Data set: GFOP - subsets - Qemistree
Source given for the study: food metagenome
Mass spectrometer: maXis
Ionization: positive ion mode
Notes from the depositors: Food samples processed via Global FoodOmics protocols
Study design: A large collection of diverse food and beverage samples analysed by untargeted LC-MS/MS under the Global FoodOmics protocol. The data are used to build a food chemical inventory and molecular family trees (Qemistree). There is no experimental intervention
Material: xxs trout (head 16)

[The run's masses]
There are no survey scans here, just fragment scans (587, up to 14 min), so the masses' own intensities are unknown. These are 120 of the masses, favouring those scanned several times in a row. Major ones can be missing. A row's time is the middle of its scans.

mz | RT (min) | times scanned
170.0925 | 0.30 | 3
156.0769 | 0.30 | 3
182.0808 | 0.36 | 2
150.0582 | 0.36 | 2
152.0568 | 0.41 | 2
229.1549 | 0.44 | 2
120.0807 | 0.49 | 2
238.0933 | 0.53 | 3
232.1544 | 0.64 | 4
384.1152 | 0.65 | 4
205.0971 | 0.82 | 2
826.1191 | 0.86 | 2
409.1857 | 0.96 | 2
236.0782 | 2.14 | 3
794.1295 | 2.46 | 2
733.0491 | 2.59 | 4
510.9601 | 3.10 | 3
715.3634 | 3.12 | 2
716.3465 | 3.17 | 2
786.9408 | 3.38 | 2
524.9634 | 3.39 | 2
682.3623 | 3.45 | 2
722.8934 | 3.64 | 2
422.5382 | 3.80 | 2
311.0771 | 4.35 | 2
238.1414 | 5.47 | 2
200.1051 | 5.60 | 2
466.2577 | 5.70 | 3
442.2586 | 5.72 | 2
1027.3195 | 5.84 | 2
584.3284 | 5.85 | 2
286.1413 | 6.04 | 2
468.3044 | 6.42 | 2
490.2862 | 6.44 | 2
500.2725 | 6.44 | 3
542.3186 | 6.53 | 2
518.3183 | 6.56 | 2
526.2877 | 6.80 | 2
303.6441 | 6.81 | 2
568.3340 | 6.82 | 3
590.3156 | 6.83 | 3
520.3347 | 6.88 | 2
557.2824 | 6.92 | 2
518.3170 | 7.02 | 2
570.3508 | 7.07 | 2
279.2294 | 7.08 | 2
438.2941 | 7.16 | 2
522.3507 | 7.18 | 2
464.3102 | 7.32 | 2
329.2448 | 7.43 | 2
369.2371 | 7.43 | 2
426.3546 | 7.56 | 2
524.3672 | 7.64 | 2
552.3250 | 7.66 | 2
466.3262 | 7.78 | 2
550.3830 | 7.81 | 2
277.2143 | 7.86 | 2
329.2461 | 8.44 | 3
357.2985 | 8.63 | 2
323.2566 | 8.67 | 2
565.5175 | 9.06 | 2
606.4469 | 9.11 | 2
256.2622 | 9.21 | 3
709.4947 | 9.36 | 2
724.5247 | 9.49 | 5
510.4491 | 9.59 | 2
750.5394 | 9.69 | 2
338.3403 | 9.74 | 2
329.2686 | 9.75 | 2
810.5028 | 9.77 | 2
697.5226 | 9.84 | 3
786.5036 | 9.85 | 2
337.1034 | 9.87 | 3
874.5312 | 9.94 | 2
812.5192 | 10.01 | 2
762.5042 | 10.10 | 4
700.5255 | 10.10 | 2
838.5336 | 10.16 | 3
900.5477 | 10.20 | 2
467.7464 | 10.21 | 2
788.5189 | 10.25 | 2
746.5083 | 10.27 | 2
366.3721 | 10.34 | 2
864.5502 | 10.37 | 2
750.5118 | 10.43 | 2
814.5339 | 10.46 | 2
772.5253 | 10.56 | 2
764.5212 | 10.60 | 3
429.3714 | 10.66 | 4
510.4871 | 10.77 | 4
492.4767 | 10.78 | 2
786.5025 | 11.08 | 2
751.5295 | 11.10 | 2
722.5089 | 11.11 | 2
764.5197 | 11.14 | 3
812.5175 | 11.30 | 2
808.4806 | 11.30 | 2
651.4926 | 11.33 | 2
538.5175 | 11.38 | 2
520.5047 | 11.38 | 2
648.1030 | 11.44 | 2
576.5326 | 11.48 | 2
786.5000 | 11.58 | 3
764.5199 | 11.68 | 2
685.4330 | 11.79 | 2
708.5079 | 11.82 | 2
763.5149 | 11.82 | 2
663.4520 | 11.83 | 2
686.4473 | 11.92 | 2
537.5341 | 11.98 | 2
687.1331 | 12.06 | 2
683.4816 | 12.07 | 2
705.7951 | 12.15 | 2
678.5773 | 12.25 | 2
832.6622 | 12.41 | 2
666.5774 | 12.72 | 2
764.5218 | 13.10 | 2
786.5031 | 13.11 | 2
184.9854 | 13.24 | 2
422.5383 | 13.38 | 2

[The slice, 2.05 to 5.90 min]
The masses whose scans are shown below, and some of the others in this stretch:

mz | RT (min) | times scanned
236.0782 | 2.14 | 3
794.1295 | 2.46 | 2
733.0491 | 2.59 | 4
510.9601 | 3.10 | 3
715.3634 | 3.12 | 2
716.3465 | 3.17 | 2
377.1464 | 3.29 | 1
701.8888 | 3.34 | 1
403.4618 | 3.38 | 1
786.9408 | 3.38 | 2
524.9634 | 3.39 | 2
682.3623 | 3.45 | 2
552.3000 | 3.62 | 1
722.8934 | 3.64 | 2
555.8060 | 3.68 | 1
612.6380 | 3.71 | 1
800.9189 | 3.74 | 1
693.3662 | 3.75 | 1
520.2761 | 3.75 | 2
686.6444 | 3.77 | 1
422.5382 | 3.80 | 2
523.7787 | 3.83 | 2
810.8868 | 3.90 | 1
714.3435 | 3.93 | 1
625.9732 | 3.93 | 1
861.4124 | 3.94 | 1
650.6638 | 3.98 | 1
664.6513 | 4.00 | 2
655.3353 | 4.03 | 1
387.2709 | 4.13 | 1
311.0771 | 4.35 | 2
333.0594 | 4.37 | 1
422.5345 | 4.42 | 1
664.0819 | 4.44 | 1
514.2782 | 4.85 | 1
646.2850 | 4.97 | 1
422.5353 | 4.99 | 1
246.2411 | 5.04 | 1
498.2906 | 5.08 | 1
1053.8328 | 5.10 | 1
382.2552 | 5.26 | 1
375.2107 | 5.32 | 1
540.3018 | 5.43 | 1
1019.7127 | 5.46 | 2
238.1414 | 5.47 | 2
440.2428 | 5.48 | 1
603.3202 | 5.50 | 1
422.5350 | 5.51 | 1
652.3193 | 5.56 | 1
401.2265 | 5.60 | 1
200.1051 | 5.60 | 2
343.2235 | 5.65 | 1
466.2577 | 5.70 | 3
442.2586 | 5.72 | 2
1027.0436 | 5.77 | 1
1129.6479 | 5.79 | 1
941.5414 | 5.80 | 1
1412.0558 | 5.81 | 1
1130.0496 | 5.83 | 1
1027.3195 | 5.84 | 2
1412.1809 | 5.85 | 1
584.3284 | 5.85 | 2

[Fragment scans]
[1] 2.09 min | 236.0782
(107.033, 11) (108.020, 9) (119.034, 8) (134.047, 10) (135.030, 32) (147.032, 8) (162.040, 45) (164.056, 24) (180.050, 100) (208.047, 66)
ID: C9H10N5O3+; most likely C9H9N5O3 as [M+H]+. No structure assigned. Estimated probability 1.00. Class: Pteridines and derivatives.
Peak formulas, by exact mass:
208.047: C7H6N5O3+ loss of C2H4
180.050: C6H6N5O2+ loss of C3H4O
164.056: C6H6N5O+ loss of C3H4O2
162.040: C6H4N5O+ loss of C3H6O2
135.030: C5H3N4O+
119.034: C5H3N4+
108.020: C4H2N3O+
107.033: C4H3N4+
Ranked candidates for C9H9N5O3 [M+H]+:
CCOC(=O)c1cnc2[nH]c(N)nc(=O)c2n1 (in silico), p=17%
ethyl 2-amino-4-oxo-3H-pteridine-7-carboxylate, CCOC(=O)c1cnc2c(=O)[nH]c(N)nc2n1 (in silico), p=5%
none of these, p=78%

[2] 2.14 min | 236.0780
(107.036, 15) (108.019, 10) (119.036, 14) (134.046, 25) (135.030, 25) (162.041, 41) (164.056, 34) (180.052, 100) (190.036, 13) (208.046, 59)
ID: C9H10N5O3+; most likely C9H9N5O3 as [M+H]+. No structure assigned. Estimated probability 1.00. Class: Pteridines and derivatives.
Peak formulas, by exact mass:
208.046: C7H6N5O3+ loss of C2H4
190.036: C7H4N5O2+ loss of C2H6O
164.056: C6H6N5O+ loss of C3H4O2
135.030: C5H3N4O+
134.046: C5H4N5+
108.019: C4H2N3O+
107.036: C4H3N4+
Ranked candidates for C9H9N5O3 [M+H]+:
CCOC(=O)c1cnc2[nH]c(N)nc(=O)c2n1 (in silico), p=17%
ethyl 2-amino-4-oxo-3H-pteridine-7-carboxylate, CCOC(=O)c1cnc2c(=O)[nH]c(N)nc2n1 (in silico), p=5%
none of these, p=78%

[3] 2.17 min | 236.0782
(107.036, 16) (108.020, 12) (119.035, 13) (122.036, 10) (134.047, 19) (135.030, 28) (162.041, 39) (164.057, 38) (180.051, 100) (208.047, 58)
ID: C9H10N5O3+; most likely C9H9N5O3 as [M+H]+. No structure assigned. Estimated probability 1.00. Class: Pteridines and derivatives.
Peak formulas, by exact mass:
208.047: C7H6N5O3+ loss of C2H4
180.051: C6H6N5O2+ loss of C3H4O
164.057: C6H6N5O+ loss of C3H4O2
162.041: C6H4N5O+ loss of C3H6O2
135.030: C5H3N4O+
119.035: C5H3N4+
108.020: C4H2N3O+
107.036: C4H3N4+
Ranked candidates for C9H9N5O3 [M+H]+:
CCOC(=O)c1cnc2[nH]c(N)nc(=O)c2n1 (in silico), p=17%
ethyl 2-amino-4-oxo-3H-pteridine-7-carboxylate, CCOC(=O)c1cnc2c(=O)[nH]c(N)nc2n1 (in silico), p=5%
none of these, p=78%

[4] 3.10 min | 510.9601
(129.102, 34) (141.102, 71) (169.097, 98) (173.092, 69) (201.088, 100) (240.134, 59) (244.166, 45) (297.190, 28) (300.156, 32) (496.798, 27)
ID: No confident match or formula.

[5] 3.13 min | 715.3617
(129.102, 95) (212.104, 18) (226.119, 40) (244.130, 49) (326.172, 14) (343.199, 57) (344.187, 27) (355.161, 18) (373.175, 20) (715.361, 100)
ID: Ranked ion formulas (unconfirmed): C34H55N2O14+ 0.30.

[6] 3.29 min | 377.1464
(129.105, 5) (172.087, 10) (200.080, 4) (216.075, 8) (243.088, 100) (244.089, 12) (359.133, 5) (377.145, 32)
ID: Formula C17H20N4O6, ion [M+H]+. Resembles Riboflavin (Cc1cc2nc3c(=O)[nH]c(=O)nc-3n(CC(O)C(O)C(O)CO)c2cc1C) but not peak for peak; possibly an isomer.
Peak formulas, by exact mass:
377.145: precursor
359.133: C17H19N4O5+ loss of H2O
243.088: C12H11N4O2+
200.080: C11H10N3O+
172.087: C10H10N3+

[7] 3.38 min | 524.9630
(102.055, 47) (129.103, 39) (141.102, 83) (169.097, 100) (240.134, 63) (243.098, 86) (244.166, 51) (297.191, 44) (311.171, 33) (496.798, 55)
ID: Fragments with one fitting formula: 102.055 C4H8NO2+.

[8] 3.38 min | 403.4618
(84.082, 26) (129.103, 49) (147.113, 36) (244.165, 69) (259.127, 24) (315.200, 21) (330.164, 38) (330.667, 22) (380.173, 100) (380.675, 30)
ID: Fragments with one fitting formula: 84.082 C5H10N+.

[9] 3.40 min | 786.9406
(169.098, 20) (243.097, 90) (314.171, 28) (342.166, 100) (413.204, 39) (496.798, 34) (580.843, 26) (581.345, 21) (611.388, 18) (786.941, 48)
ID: Not annotated.

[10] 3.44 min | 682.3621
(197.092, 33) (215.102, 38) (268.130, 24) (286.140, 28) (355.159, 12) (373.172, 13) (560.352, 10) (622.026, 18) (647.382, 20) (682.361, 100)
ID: No confident match or formula.

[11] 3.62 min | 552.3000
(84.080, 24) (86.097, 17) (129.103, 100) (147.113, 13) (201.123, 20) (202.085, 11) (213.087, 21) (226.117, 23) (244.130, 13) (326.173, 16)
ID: Fragments with one fitting formula: 86.097 C5H12N+, 84.080 C5H10N+.

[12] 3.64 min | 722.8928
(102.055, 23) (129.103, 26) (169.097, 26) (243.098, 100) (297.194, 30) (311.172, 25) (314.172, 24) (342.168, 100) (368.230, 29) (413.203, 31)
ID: Fragments with one fitting formula: 129.103 C6H13N2O+, 102.055 C4H8NO2+.

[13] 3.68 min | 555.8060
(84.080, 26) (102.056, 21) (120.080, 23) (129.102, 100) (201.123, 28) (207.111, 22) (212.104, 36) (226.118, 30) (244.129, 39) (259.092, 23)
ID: Fragments with one fitting formula: 102.056 C4H8NO2+, 84.080 C5H10N+.

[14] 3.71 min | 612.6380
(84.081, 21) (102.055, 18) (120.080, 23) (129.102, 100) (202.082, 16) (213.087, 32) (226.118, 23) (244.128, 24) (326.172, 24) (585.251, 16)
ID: Fragments with one fitting formula: 102.055 C4H8NO2+, 84.081 C5H10N+.

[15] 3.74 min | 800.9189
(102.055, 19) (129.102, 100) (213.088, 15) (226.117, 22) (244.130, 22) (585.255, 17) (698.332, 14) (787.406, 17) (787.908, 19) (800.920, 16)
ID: Fragments with one fitting formula: 102.055 C4H8NO2+.

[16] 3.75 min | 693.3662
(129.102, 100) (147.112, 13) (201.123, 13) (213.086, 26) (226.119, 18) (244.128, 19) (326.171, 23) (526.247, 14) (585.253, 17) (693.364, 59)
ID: Unknown.

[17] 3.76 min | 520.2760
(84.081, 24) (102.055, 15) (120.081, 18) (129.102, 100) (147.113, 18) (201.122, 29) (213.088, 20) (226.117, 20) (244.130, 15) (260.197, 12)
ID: Fragments with one fitting formula: 102.055 C4H8NO2+, 84.081 C5H10N+.

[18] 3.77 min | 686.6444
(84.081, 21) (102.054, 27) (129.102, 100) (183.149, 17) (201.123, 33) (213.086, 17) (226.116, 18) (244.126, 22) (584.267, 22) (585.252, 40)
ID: Fragments with one fitting formula: 102.054 C4H8NO2+, 84.081 C5H10N+.

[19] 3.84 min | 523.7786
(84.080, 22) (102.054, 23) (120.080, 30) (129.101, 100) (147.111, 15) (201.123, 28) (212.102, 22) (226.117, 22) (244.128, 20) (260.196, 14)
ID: Fragments with one fitting formula: 102.054 C4H8NO2+, 84.080 C5H10N+.

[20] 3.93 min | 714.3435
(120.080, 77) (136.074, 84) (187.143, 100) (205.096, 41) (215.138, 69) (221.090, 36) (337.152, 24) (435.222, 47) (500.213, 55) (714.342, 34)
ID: C34H48N7O10+; most likely C34H47N7O10 as [M+H]+. No structure assigned. Estimated probability 0.95.
Peak formulas, by exact mass:
714.342: precursor
221.090: C11H13N2O3+
215.138: C10H19N2O3+
205.096: C11H13N2O2+
187.143: C9H19N2O2+
136.074: C8H10NO+
120.080: C8H10N+

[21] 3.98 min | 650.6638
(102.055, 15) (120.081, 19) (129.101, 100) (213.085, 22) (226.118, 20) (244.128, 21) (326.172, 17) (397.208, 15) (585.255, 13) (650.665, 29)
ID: Fragments with one fitting formula: 102.055 C4H8NO2+.

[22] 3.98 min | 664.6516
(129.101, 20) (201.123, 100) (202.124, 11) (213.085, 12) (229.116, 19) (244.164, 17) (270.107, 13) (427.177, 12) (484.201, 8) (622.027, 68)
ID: No annotation.

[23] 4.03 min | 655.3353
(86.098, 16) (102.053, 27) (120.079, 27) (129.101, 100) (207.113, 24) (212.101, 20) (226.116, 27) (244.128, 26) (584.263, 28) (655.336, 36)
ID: Fragments with one fitting formula: 102.053 C4H8NO2+, 86.098 C5H12N+.

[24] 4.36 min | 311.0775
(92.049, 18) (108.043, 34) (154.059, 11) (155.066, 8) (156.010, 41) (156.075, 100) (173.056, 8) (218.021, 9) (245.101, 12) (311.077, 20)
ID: Likely Sulfadimethoxine, COc1cc(NS(=O)(=O)c2ccc(N)cc2)nc(OC)n1 (C12H14N4O4S, [M+H]+). Estimated probability 0.79. Class: Benzene and substituted derivatives.
Peak formulas, by exact mass:
311.077: precursor
245.101: C12H13N4O2+ loss of H2O2S
173.056: C6H9N2O4+
156.075: C6H10N3O2+ (*Nc1cc(OC)nc(OC)n1)
156.010: C6H6NO2S+ (*S(=O)(=O)c1ccc(N)cc1)
154.059: C6H8N3O2+ (*Nc1cc(OC)nc(OC)n1)
108.043: C6H6NO+
92.049: C6H6N+ (*c1ccc(N)cc1)
Ranked candidates for C12H14N4O4S [M+H]+:
Sulfadimethoxine, COc1cc(NS(=O)(=O)c2ccc(N)cc2)nc(OC)n1, p=79%
sulphamoprine, COc1cc(OC)nc(NS(=O)(=O)c2ccc(N)cc2)n1, p=9%
Sulfadoxine, COc1ncnc(NS(=O)(=O)c2ccc(N)cc2)c1OC, p=5%
none of these, p=7%

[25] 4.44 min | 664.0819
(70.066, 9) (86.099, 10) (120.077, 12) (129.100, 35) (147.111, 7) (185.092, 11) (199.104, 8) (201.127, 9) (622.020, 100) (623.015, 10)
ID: Fragments with one fitting formula: 70.066 C4H8N+.

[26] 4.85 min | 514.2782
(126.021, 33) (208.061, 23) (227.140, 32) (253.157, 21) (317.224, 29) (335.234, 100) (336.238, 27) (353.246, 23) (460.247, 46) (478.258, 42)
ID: Tentatively 7-oxo-taurodeoxycholate, CC(CCC(=O)NCCS(=O)(=O)O)C1CCC2C3C(=O)CC4CC(O)CCC4(C)C3CC(O)C12C (C26H43NO7S, [M+H]+). Estimated probability 0.52. Class: Steroids and steroid derivatives.
Peak formulas, by exact mass:
478.258: C26H40NO5S+ loss of 2 H2O
460.247: C26H38NO4S+ loss of 3 H2O
335.234: C24H31O+
253.157: C18H21O+
227.140: C16H19O+
126.021: C2H8NO3S+
Ranked candidates for C26H43NO7S [M+H]+:
7-oxo-taurodeoxycholate, CC(CCC(=O)NCCS(=O)(=O)O)C1CCC2C3C(=O)CC4CC(O)CCC4(C)C3CC(O)C12C, p=52%
none of these, p=48%

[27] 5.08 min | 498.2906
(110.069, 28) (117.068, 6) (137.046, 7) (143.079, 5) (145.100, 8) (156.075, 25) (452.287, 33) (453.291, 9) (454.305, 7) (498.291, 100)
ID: Precursor loses CO2 to 454.305, CH2O2 to 452.287. Ranked ion formulas (unconfirmed): C28H40N3O5+ 0.13. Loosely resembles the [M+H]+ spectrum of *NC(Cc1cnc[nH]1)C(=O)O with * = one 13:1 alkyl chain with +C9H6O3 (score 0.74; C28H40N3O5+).

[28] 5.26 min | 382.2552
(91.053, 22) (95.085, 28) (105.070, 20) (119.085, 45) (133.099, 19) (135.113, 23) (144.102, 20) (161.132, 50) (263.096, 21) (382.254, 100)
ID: Ion formula C21H36NO5+; adduct and structure open. Estimated probability 0.99.
Peak formulas, by exact mass:
382.254: precursor
161.132: C12H17+
144.102: C7H14NO2+
133.099: C10H13+
119.085: C9H11+
105.070: C8H9+
95.085: C7H11+
91.053: C7H7+

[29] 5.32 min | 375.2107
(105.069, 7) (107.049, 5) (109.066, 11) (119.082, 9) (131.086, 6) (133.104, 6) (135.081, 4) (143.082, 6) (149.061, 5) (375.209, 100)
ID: Best ion formula, uncertain: C20H32NaO5+. A better scan would help confirm this. Estimated probability 0.90.
Peak formulas, by exact mass:
375.209: precursor
135.081: C9H11O+
131.086: C10H11+
107.049: C7H7O+
105.069: C8H9+
Ranked candidates for C20H32O5 [M+Na]+:
Thromboxane A2, CCCCCC(O)C=CC1OC2CC(O2)C1CC=CCCCC(=O)O, p=33%
levuglandin E2, CCCCCC(O)C=CC(C=O)C(CC=CCCCC(=O)O)C(C)=O, p=3%
none of these, p=64%

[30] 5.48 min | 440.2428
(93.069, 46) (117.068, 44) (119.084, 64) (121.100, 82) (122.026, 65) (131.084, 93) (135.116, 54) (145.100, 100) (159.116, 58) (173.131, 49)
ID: C23H38NO5S+; most likely C23H37NO5S as [M+H]+. No structure assigned. Estimated probability 0.92.
Peak formulas, by exact mass:
173.131: C13H17+
159.116: C12H15+
145.100: C11H13+
135.116: C10H15+
131.084: C10H11+
122.026: C3H8NO2S+
121.100: C9H13+
119.084: C9H11+
117.068: C9H9+
93.069: C7H9+

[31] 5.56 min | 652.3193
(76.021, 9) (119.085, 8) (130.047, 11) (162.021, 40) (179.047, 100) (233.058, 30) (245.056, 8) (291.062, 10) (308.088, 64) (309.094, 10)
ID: Best ion formula, uncertain: C32H50N3O9S+. Estimated probability 0.88. Class: Carboxylic acids and derivatives.
Peak formulas, by exact mass:
162.021: C5H8NO3S+
130.047: C5H8NO3+
119.085: C9H11+
76.021: C2H6NS+

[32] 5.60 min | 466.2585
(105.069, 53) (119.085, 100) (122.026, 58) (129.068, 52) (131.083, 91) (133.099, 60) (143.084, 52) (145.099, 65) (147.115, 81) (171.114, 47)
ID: Best ion formula, uncertain: C25H40NO5S+. Estimated probability 0.86.
Peak formulas, by exact mass:
171.114: C13H15+
147.115: C11H15+
145.099: C11H13+
143.084: C11H11+
133.099: C10H13+
131.083: C10H11+
129.068: C10H9+
122.026: C3H8NO2S+
119.085: C9H11+
105.069: C8H9+

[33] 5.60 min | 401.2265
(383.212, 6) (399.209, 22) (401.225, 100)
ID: Ion formula C22H34NaO5+; adduct and structure open.

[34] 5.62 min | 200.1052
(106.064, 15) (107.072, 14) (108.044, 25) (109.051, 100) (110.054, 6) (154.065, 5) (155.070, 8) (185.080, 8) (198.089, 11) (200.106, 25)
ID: C13H14NO+; most likely C13H13NO as [M+H]+. No structure assigned. Estimated probability 0.97. Class: Benzene and substituted derivatives.
Peak formulas, by exact mass:
200.106: precursor
154.065: C11H8N+ loss of C2H6O
108.044: C6H6NO+ loss of C7H8
106.064: C7H8N+ loss of C6H6O

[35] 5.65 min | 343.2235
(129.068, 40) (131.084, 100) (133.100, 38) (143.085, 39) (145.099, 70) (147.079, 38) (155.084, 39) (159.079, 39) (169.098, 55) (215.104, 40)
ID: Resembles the [M+H]+ spectrum of 9-hydroxy-1,4a-dimethyl-7-propan-2-yl-2,3,4,9,10,10a-hexahydrophenanthrene-1-carboxylic acid (CC(C)c1ccc2c(c1)C(O)CC1C(C)(C(=O)O)CCCC21C, m/z 317.2111); the precursor differs by +C2H2. 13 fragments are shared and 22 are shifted. That gives C22H30O3 ([M+H]+). The scaffold is a hypothesis.
Peak formulas, by exact mass:
169.098: C13H13+
159.079: C11H11O+
155.084: C12H11+
147.079: C10H11O+
145.099: C11H13+
143.085: C11H11+
133.100: C10H13+
131.084: C10H11+
129.068: C10H9+

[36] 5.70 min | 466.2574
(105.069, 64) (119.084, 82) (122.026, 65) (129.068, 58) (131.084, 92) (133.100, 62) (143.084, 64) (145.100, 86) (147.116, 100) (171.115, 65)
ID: Best ion formula, uncertain: C25H40NO5S+. Estimated probability 0.86.
Peak formulas, by exact mass:
171.115: C13H15+
147.116: C11H15+
145.100: C11H13+
143.084: C11H11+
133.100: C10H13+
131.084: C10H11+
129.068: C10H9+
122.026: C3H8NO2S+
119.084: C9H11+
105.069: C8H9+

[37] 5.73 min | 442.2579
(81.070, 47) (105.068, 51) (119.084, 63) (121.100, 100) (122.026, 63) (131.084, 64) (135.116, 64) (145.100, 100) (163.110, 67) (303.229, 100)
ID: C23H40NO5S+; most likely C23H39NO5S as [M+H]+. No structure assigned. Estimated probability 0.75.
Peak formulas, by exact mass:
303.229: C20H31O2+
163.110: C11H15O+
145.100: C11H13+
135.116: C10H15+
131.084: C10H11+
122.026: C3H8NO2S+
121.100: C9H13+
119.084: C9H11+
105.068: C8H9+
81.070: C6H9+
Ranked candidates for C23H39NO5S [M+H]+:
CCCCCC=CCC(O)C(CC=CCC=CCCCC(=O)O)SCC(N)C(=O)O (in silico), p=14%
Leukotriene E3, CCCCCCCCC=CC=CC=CC(SCC(N)C(=O)O)C(O)CCCC(=O)O, p=13%
none of these, p=73%

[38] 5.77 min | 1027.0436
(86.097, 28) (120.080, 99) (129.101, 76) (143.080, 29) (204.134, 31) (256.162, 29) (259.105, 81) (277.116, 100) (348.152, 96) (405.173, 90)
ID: Fragments with one fitting formula: 86.097 C5H12N+.

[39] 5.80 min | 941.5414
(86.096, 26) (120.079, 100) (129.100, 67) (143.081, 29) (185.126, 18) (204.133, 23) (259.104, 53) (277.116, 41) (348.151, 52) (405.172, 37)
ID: Fragments with one fitting formula: 86.096 C5H12N+.

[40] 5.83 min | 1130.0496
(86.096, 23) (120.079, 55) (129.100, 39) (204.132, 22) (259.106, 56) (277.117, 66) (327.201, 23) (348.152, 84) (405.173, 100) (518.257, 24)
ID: Fragments with one fitting formula: 86.096 C5H12N+.

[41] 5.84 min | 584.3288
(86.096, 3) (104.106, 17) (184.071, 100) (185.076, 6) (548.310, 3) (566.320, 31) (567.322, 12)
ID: C30H51NO8P+; most likely C30H50NO8P as [M+H]+. No structure assigned. Estimated probability 0.95. Class: Glycerophospholipids.
Peak formulas, by exact mass:
566.320: C30H49NO7P+ loss of H2O
184.071: C5H15NO4P+
104.106: C5H14NO+

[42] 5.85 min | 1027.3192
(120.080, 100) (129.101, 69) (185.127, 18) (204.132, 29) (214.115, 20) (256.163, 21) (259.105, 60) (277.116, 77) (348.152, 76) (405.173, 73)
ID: Unassigned.

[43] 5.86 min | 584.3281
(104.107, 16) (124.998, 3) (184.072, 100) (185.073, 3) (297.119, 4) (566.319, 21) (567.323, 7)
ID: C30H51NO8P+; most likely C30H50NO8P as [M+H]+. No structure assigned. Estimated probability 0.90. Class: Glycerophospholipids.
Peak formulas, by exact mass:
566.319: C30H49NO7P+ loss of H2O
184.072: C5H15NO4P+
104.107: C5H14NO+

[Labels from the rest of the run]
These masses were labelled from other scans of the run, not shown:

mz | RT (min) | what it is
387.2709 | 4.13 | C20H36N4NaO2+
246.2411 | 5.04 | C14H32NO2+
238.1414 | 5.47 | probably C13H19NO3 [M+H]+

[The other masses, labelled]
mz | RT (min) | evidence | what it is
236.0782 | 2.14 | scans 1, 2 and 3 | probably C9H9N5O3 [M+H]+
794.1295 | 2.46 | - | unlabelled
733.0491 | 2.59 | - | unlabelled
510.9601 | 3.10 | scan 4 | unlabelled
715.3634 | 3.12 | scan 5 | unlabelled
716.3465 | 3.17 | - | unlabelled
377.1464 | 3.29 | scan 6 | tentatively Riboflavin or an isomer, C17H20N4O6 [M+H]+
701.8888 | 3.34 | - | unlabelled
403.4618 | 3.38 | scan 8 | unlabelled
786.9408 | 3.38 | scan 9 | unlabelled
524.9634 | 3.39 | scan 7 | unlabelled
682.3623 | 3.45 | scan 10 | unlabelled
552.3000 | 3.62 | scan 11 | unlabelled
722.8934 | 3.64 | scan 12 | unlabelled
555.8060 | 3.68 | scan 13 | unlabelled
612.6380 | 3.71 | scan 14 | unlabelled
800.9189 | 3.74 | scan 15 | unlabelled
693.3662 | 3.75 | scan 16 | unlabelled
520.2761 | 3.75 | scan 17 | unlabelled
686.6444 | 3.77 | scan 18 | unlabelled
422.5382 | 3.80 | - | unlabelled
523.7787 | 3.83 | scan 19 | unlabelled
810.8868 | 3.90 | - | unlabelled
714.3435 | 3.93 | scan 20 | probably C34H47N7O10 [M+H]+
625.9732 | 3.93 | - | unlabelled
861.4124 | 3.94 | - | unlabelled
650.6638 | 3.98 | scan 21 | unlabelled
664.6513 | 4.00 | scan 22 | unlabelled
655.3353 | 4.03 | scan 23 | unlabelled
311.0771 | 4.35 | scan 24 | likely Sulfadimethoxine, C12H14N4O4S [M+H]+, often an added standard
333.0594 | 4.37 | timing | probably [M+Na]+ of the molecule that gives 311.0771 (likely Sulfadimethoxine), often an added standard
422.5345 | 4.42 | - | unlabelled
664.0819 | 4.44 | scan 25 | unlabelled
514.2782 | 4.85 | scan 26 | tentatively 7-oxo-taurodeoxycholate, C26H43NO7S [M+H]+
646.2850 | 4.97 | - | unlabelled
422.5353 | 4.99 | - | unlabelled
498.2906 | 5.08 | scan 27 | unlabelled
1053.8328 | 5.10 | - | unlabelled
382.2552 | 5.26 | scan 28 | C21H36NO5+
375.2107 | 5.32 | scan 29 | tentatively C20H32NaO5+
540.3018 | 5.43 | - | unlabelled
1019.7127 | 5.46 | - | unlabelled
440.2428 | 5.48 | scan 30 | probably C23H37NO5S [M+H]+
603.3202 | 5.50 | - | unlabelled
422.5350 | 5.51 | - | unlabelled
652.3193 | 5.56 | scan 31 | tentatively C32H50N3O9S+
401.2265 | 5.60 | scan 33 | probably C22H34NaO5+
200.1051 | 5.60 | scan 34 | probably C13H13NO [M+H]+
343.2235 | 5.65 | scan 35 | probably C22H30O3 [M+H]+
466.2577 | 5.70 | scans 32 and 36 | tentatively C25H40NO5S+
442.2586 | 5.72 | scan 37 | probably C23H39NO5S [M+H]+
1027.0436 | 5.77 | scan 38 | unlabelled
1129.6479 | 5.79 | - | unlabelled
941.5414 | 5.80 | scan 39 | unlabelled
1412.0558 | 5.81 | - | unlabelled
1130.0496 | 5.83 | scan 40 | unlabelled
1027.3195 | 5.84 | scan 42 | unlabelled
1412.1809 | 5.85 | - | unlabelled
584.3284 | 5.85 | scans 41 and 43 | probably C30H50NO8P [M+H]+

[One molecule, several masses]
- At 4.35 min, 2 masses probably come from one molecule, likely Sulfadimethoxine (C12H14N4O4S), often an added standard: 311.0771 [M+H]+ and 333.0594 [M+Na]+.